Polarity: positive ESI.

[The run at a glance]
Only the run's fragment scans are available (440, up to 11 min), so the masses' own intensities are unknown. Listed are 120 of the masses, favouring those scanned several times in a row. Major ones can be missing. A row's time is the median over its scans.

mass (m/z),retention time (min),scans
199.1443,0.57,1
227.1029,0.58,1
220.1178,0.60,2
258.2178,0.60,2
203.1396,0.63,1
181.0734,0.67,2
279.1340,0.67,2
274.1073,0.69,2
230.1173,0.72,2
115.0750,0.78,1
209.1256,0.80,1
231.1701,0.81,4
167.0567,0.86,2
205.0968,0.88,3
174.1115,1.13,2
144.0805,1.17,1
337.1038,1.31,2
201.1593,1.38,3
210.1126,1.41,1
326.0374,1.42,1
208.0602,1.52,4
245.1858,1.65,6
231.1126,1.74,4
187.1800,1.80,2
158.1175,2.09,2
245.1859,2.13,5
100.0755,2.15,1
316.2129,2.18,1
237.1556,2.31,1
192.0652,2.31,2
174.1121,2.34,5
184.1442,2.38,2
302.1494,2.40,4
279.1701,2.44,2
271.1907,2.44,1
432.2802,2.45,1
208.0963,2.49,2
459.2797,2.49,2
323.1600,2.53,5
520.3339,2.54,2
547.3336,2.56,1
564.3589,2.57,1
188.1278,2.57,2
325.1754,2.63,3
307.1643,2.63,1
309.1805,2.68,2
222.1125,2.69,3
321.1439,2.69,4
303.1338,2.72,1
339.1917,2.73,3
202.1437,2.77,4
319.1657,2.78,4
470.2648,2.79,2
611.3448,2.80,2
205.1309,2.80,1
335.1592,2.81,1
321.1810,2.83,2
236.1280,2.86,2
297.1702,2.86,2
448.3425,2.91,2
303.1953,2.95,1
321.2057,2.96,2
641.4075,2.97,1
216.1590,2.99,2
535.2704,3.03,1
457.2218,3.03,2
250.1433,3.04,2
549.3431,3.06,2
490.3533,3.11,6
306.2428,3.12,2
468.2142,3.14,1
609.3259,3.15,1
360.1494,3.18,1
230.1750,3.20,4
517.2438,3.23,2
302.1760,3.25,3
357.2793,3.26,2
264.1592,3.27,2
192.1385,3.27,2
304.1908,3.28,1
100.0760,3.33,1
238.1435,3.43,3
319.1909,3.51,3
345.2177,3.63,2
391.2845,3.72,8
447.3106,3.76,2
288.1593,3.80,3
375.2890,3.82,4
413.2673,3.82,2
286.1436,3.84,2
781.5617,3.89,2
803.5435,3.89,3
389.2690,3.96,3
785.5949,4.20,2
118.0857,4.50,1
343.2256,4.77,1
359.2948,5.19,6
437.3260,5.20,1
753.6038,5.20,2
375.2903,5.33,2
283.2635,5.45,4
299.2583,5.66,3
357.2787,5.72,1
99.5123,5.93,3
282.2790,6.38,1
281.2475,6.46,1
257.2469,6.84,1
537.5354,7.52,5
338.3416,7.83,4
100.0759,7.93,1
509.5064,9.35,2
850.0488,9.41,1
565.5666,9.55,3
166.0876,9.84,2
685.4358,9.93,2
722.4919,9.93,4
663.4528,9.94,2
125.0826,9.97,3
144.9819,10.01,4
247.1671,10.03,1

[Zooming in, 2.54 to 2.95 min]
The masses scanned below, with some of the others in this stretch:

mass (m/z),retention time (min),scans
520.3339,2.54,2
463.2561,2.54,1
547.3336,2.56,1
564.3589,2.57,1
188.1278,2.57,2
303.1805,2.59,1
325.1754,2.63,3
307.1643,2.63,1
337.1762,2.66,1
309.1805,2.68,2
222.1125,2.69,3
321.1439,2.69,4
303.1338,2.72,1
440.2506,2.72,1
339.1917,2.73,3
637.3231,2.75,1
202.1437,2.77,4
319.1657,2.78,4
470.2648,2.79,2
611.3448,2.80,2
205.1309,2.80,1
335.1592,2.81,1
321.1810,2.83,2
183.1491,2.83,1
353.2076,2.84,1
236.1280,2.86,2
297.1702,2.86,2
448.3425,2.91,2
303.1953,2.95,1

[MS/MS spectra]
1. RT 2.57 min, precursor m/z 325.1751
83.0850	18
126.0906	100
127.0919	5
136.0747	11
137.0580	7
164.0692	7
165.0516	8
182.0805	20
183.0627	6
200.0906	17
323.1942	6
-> Tentative composition C16H25N2O5+. Estimated probability 0.58.
Annotated peaks:
83.0850 C6H11+
126.0906 C7H12NO+
136.0747 C8H10NO+
182.0805 C9H12NO3+
200.0906 C9H14NO4+

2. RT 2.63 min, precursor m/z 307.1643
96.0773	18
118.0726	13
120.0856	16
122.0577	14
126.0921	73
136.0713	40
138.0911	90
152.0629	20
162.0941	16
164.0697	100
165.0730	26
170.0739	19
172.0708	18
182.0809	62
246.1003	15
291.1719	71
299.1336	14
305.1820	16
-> Tentative composition C16H23N2O4+. A better scan would help confirm this. Estimated probability 0.76.
Annotated peaks:
126.0921 C7H12NO+
138.0911 C8H12NO+
152.0629 C12H8+•
164.0697 C9H10NO2+
182.0809 C9H12NO3+
246.1003 C13H14N2O3+•

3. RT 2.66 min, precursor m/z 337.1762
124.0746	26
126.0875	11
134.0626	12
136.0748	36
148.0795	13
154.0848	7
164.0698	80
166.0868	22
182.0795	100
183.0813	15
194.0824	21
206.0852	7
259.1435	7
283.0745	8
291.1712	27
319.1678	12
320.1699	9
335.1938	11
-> Tentative composition C17H25N2O5+. A better scan would help confirm this.

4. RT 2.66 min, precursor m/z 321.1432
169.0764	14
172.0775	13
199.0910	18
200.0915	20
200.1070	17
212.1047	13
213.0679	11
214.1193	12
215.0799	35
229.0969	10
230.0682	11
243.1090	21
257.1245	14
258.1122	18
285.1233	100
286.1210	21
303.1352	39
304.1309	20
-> Ion C16H21N2O5+, likely [M+H]+ of C16H20N2O5; structure open. A better scan would help confirm this. Estimated probability 0.72.
Ranked candidates for C16H20N2O5 [M+H]+:
5-(3-carboxypropanoylamino)-2-piperidin-1-ylbenzoic acid, O=C(O)CCC(=O)Nc1ccc(N2CCCCC2)c(C(=O)O)c1 (0.16)
Cc1ncc(CO)c(Cc2nc(C)c(O)c(CO)c2CO)c1O (0.11)
other (0.73)
Annotated peaks:
169.0764 C11H9N2+
200.0915 C9H14NO4+
200.1070 C13H14NO+
212.1047 C11H16O4+•
215.0799 C12H11N2O2+
229.0969 C13H13N2O2+ (C3H8O3 lost)
230.0682 C12H10N2O3+•
243.1090 C11H17NO5+•
257.1245 C12H19NO5+•
258.1122 C15H16NO3+ (CH5NO2 lost)
285.1233 C16H17N2O3+ (2 H2O lost)
303.1352 C16H19N2O4+ (H2O lost)

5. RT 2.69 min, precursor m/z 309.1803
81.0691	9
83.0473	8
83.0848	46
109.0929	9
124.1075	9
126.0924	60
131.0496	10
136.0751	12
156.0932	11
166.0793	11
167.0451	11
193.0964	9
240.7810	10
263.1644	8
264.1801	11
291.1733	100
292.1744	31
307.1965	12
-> Composition C16H25N2O4+; not identified further. A better scan would help confirm this.

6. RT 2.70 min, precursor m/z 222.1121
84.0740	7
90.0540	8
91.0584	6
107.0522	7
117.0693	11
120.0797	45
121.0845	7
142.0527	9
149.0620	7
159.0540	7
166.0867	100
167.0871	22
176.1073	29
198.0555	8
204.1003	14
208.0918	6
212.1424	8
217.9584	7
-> Ion C12H16NO3+, likely [M+H]+ of C12H15NO3; structure open. Estimated probability 0.82.
Annotated peaks:
90.0540 C3H8NO2+
117.0693 C9H9+
120.0797 C8H10N+
166.0867 C9H12NO2+ (C3H4O lost)
176.1073 C11H14NO+ (CH2O2 lost)
204.1003 C12H14NO2+ (H2O lost)

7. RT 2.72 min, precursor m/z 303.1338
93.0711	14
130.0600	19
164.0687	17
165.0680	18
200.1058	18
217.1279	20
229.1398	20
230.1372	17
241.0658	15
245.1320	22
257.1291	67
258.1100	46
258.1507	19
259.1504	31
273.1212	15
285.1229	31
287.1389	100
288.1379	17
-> Precursor loses H2O to 285.1229, CH2O2 to 257.1291.

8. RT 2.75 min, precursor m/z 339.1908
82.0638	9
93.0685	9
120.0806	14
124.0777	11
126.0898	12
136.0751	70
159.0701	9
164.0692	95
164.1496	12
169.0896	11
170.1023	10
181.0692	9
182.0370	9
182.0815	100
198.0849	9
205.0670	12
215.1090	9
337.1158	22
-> Tentative composition C17H27N2O5+. A better scan would help confirm this. Estimated probability 0.73.
Annotated peaks:
120.0806 C8H10N+
136.0751 C8H10NO+
182.0815 C9H12NO3+

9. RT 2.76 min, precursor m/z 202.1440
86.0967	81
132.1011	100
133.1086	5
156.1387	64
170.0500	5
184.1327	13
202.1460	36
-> Ion C10H20NO3+, likely [M+H]+ of C10H19NO3; structure open. Estimated probability 0.82. Likely class: Carboxylic acids and derivatives.
Ranked candidates for C10H19NO3 [M+H]+:
3-methyl-2-(2-methylpropanoylamino)pentanoic acid, CCC(C)C(NC(=O)C(C)C)C(=O)O (0.06)
C4:0 N-Acyl Leucine, CCCC(=O)NC(CC(C)C)C(=O)O (0.04)
other (0.90)
Annotated peaks:
86.0967 C5H12N+
132.1011 C6H14NO2+ (C4H6O lost)
156.1387 C9H18NO+ (CH2O2 lost)
184.1327 C10H18NO2+ (H2O lost)

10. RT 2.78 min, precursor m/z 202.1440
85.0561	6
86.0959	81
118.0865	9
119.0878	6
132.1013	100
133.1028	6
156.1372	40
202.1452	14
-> Ion C10H20NO3+, likely [M+H]+ of C10H19NO3; structure open. Estimated probability 0.81. Likely class: Carboxylic acids and derivatives.
Ranked candidates for C10H19NO3 [M+H]+:
3-methyl-2-(2-methylpropanoylamino)pentanoic acid, CCC(C)C(NC(=O)C(C)C)C(=O)O (0.06)
C4:0 N-Acyl Leucine, CCCC(=O)NC(CC(C)C)C(=O)O (0.04)
other (0.90)
Annotated peaks:
86.0959 C5H12N+
118.0865 C5H12NO2+ (C5H8O lost)
132.1013 C6H14NO2+ (C4H6O lost)
156.1372 C9H18NO+ (CH2O2 lost)
202.1452 C10H20NO3+ precursor

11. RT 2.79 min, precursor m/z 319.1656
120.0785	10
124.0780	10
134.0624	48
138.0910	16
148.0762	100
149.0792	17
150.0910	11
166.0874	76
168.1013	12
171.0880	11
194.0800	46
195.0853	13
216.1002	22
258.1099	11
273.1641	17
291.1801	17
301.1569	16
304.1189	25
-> Tentative composition C17H23N2O4+. A better scan would help confirm this.

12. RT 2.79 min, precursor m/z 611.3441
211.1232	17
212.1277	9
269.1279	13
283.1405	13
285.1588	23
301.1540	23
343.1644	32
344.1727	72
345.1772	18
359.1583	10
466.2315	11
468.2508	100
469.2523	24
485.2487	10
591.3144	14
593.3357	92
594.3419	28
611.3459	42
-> Ion C33H47N4O7+, likely [M+H]+ of C33H46N4O7; structure open. Estimated probability 0.94. Likely class: Tetrapyrroles and derivatives.
Ranked candidates for C33H46N4O7 [M+H]+:
CCC1C(C=C2NC(Cc3[nH]c(CC4NC(=O)C(C(C)O)=C4C)c(C)c3CCC(=O)O)=C(CCC(=O)O)C2C)NC(=O)C1C (0.06)
CC=C1C(O)NC(Cc2[nH]c(C=c3[nH]c(=C(O)C4NC(=O)C(C)C4CC)c(C)c3CCC(=O)O)c(CCC(=O)O)c2C)C1C (0.06)
other (0.88)
Annotated peaks:
211.1232 C14H15N2+
212.1277 C11H18NO3+
269.1279 C16H17N2O2+
283.1405 C12H19N4O4+
285.1588 C17H21N2O2+
301.1540 C17H21N2O3+
343.1644 C19H23N2O4+
344.1727 C19H24N2O4+•
359.1583 C19H23N2O5+
466.2315 C26H32N3O5+
485.2487 C26H35N3O6+•
593.3357 C33H45N4O6+ (H2O lost)
611.3459 C33H47N4O7+ precursor

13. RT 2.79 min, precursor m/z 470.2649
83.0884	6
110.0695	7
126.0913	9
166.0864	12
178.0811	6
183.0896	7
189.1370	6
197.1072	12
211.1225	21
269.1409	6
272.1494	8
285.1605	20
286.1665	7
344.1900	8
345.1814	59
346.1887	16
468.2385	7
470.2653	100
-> Candidate ion formulas, none certain: C26H36N3O5+ 0.12.

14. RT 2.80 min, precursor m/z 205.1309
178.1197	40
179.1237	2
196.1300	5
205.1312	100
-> Composition C10H18N2NaO+; not identified further. A better scan would help confirm this. Estimated probability 0.93.
Annotated peaks:
178.1197 C9H17NNaO+ (HCN lost)
205.1312 C10H18N2NaO+ precursor

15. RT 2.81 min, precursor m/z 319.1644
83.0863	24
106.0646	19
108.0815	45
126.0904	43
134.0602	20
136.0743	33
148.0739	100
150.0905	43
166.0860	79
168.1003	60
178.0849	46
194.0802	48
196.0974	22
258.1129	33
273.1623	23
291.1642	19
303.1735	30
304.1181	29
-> Ion C17H23N2O4+, likely [M+H]+ of C17H22N2O4; structure open. Estimated probability 0.78.
Annotated peaks:
83.0863 C6H11+
106.0646 C7H8N+
108.0815 C7H10N+
126.0904 C7H12NO+
134.0602 C8H8NO+
150.0905 C9H12NO+
166.0860 C9H12NO2+
178.0849 C10H12NO2+
194.0802 C10H12NO3+
196.0974 C10H14NO3+
258.1129 C15H16NO3+ (C2H7NO lost)

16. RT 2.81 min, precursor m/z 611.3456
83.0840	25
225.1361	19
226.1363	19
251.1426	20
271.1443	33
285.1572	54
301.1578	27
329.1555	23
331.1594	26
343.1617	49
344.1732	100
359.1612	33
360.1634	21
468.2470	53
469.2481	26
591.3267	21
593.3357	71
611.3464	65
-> Ion C33H47N4O7+, likely [M+H]+ of C33H46N4O7; structure open. Estimated probability 0.86. Likely class: Tetrapyrroles and derivatives. A better scan would help confirm this.
Ranked candidates for C33H46N4O7 [M+H]+:
CCC1C(C=C2NC(Cc3[nH]c(CC4NC(=O)C(C(C)O)=C4C)c(C)c3CCC(=O)O)=C(CCC(=O)O)C2C)NC(=O)C1C (0.06)
CC=C1C(O)NC(Cc2[nH]c(C=c3[nH]c(=C(O)C4NC(=O)C(C)C4CC)c(C)c3CCC(=O)O)c(CCC(=O)O)c2C)C1C (0.04)
other (0.90)
Annotated peaks:
225.1361 C12H19NO3+•
226.1363 C16H18O+•
251.1426 C18H19O+
271.1443 C16H19N2O2+
301.1578 C22H21O+
329.1555 C23H21O2+
331.1594 C13H23N4O6+
343.1617 C14H23N4O6+
360.1634 C14H24N4O7+•
468.2470 C26H34N3O5+
593.3357 C33H45N4O6+ (H2O lost)
611.3464 C33H47N4O7+ precursor

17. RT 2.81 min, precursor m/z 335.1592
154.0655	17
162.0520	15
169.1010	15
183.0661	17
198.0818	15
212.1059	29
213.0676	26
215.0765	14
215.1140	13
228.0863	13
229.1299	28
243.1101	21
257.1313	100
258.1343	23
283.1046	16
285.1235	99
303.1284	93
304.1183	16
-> Tentative composition C17H23N2O5+. A better scan would help confirm this.

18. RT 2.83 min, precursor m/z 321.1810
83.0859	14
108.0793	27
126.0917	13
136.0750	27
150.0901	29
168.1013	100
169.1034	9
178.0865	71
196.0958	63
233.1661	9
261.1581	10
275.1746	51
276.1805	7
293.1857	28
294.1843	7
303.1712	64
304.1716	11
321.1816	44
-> Ion C17H25N2O4+, likely [M+H]+ of C17H24N2O4; structure open. Estimated probability 0.90.
Annotated peaks:
83.0859 C6H11+
126.0917 C7H12NO+
136.0750 C8H10NO+
150.0901 C9H12NO+
168.1013 C9H14NO2+
178.0865 C10H12NO2+
196.0958 C10H14NO3+
233.1661 C14H21N2O+ (C3H4O3 lost)
261.1581 C15H21N2O2+ (C2H4O2 lost)
275.1746 C16H23N2O2+ (CH2O2 lost)
293.1857 C16H25N2O3+ (CO lost)
303.1712 C17H23N2O3+ (H2O lost)
321.1816 C17H25N2O4+ precursor

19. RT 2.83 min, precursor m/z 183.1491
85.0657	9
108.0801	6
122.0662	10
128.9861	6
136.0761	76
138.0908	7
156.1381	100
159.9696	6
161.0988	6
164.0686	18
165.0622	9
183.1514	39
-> Tentative composition C10H19N2O+. Estimated probability 0.57.
Annotated peaks:
85.0657 C5H9O+ (C5H10N2 lost)
108.0801 C7H10N+ (C3H9NO lost)
138.0908 C8H12NO+ (C2H7N lost)
156.1381 C9H18NO+ (HCN lost)

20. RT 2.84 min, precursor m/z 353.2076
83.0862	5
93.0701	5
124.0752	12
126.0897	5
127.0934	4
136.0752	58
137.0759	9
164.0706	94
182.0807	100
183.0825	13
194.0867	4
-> Tentative composition C18H29N2O5+. Estimated probability 0.71.
Annotated peaks:
83.0862 C6H11+
93.0701 C7H9+
124.0752 C7H10NO+
136.0752 C8H10NO+
164.0706 C9H10NO2+
182.0807 C9H12NO3+

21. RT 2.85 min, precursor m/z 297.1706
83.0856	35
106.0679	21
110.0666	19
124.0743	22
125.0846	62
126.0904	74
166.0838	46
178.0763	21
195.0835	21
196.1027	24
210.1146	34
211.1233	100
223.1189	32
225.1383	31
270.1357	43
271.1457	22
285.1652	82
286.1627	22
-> Tentative composition C17H21N4O+. Much of the strong signal is not assigned to this ion.

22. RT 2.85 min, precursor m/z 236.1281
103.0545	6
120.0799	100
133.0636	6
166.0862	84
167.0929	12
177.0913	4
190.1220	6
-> Level 2: Phe-C4:0 | C13H17NO3 | [M+H]+ | CCCC(=O)NC(Cc1ccccc1)C(=O)O.
Annotated peaks:
103.0545 C8H7+
120.0799 C8H10N+ phenylalanine immonium
166.0862 C9H12NO2+ from *NC(Cc1ccccc1)C(=O)O
167.0929 C9H13NO2+•
190.1220 C12H16NO+ (CH2O2 lost)

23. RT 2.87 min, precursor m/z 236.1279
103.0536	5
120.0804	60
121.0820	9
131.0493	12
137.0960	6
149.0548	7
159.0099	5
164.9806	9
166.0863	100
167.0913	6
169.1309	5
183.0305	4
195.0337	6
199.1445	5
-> [M+H]+ of C13H17NO3: Phe-C4:0, CCCC(=O)NC(Cc1ccccc1)C(=O)O, or an isomer much like it. Estimated probability 0.92. Likely class: Carboxylic acids and derivatives. A better scan would help confirm this.
Ranked candidates for C13H17NO3 [M+H]+:
Phe-C4:0, CCCC(=O)NC(Cc1ccccc1)C(=O)O (0.20)
2-(2-methylpropanoylamino)-3-phenylpropanoic acid, CC(C)C(=O)NC(Cc1ccccc1)C(=O)O (0.07)
other (0.73)
Annotated peaks:
103.0536 C8H7+
120.0804 C8H10N+
131.0493 C9H7O+
137.0960 C9H13O+ (C4H5NO2 lost)
166.0863 C9H12NO2+ (C4H6O lost)

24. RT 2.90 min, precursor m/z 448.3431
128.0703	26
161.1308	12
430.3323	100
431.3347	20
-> Composition C27H46NO4+; not identified further. A better scan would help confirm this. Estimated probability 0.93.
Annotated peaks:
128.0703 C6H10NO2+
430.3323 C27H44NO3+ (H2O lost)

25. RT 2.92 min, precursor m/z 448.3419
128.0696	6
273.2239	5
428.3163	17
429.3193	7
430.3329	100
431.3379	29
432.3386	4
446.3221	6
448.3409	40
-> Composition C27H46NO4+; not identified further. Estimated probability 1.00. Likely class: Steroids and steroid derivatives.
Annotated peaks:
128.0696 C6H10NO2+
430.3329 C27H44NO3+ (H2O lost)
448.3409 C27H46NO4+ precursor

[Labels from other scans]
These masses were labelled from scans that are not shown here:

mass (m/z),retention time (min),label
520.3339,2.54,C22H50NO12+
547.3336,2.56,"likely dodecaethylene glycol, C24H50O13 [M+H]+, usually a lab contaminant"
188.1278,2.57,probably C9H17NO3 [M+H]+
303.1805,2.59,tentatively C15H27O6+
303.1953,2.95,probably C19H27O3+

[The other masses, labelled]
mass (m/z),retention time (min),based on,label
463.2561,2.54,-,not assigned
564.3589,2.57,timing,"probably [M+NH4]+ of the molecule that gives 547.3336 (likely dodecaethylene glycol), usually a lab contaminant"
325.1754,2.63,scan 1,tentatively C16H25N2O5+
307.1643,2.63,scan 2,tentatively C16H23N2O4+
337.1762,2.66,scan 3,tentatively C17H25N2O5+
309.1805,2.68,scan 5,probably C16H25N2O4+
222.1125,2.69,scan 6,probably C12H15NO3 [M+H]+
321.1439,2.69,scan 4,probably C16H20N2O5 [M+H]+
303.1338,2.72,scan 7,not assigned
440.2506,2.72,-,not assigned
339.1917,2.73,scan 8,tentatively C17H27N2O5+
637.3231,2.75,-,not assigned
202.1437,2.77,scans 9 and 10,probably C10H19NO3 [M+H]+
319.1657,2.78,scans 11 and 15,probably C17H22N2O4 [M+H]+
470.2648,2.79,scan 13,not assigned
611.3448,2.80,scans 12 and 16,probably C33H46N4O7 [M+H]+
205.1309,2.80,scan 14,probably C10H18N2NaO+
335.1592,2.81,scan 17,tentatively C17H23N2O5+
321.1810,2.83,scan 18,probably C17H24N2O4 [M+H]+
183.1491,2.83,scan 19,tentatively C10H19N2O+
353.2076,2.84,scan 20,tentatively C18H29N2O5+
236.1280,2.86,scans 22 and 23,"putatively Phe-C4:0, C13H17NO3 [M+H]+"
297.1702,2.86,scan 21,tentatively C17H21N4O+ (the spectrum may be mixed)
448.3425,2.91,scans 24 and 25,probably C27H46NO4+

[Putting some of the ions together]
- At 2.56 min, 2 masses probably come from one molecule, likely dodecaethylene glycol (C24H50O13), usually a lab contaminant: 547.3336 [M+H]+ and 564.3589 [M+NH4]+.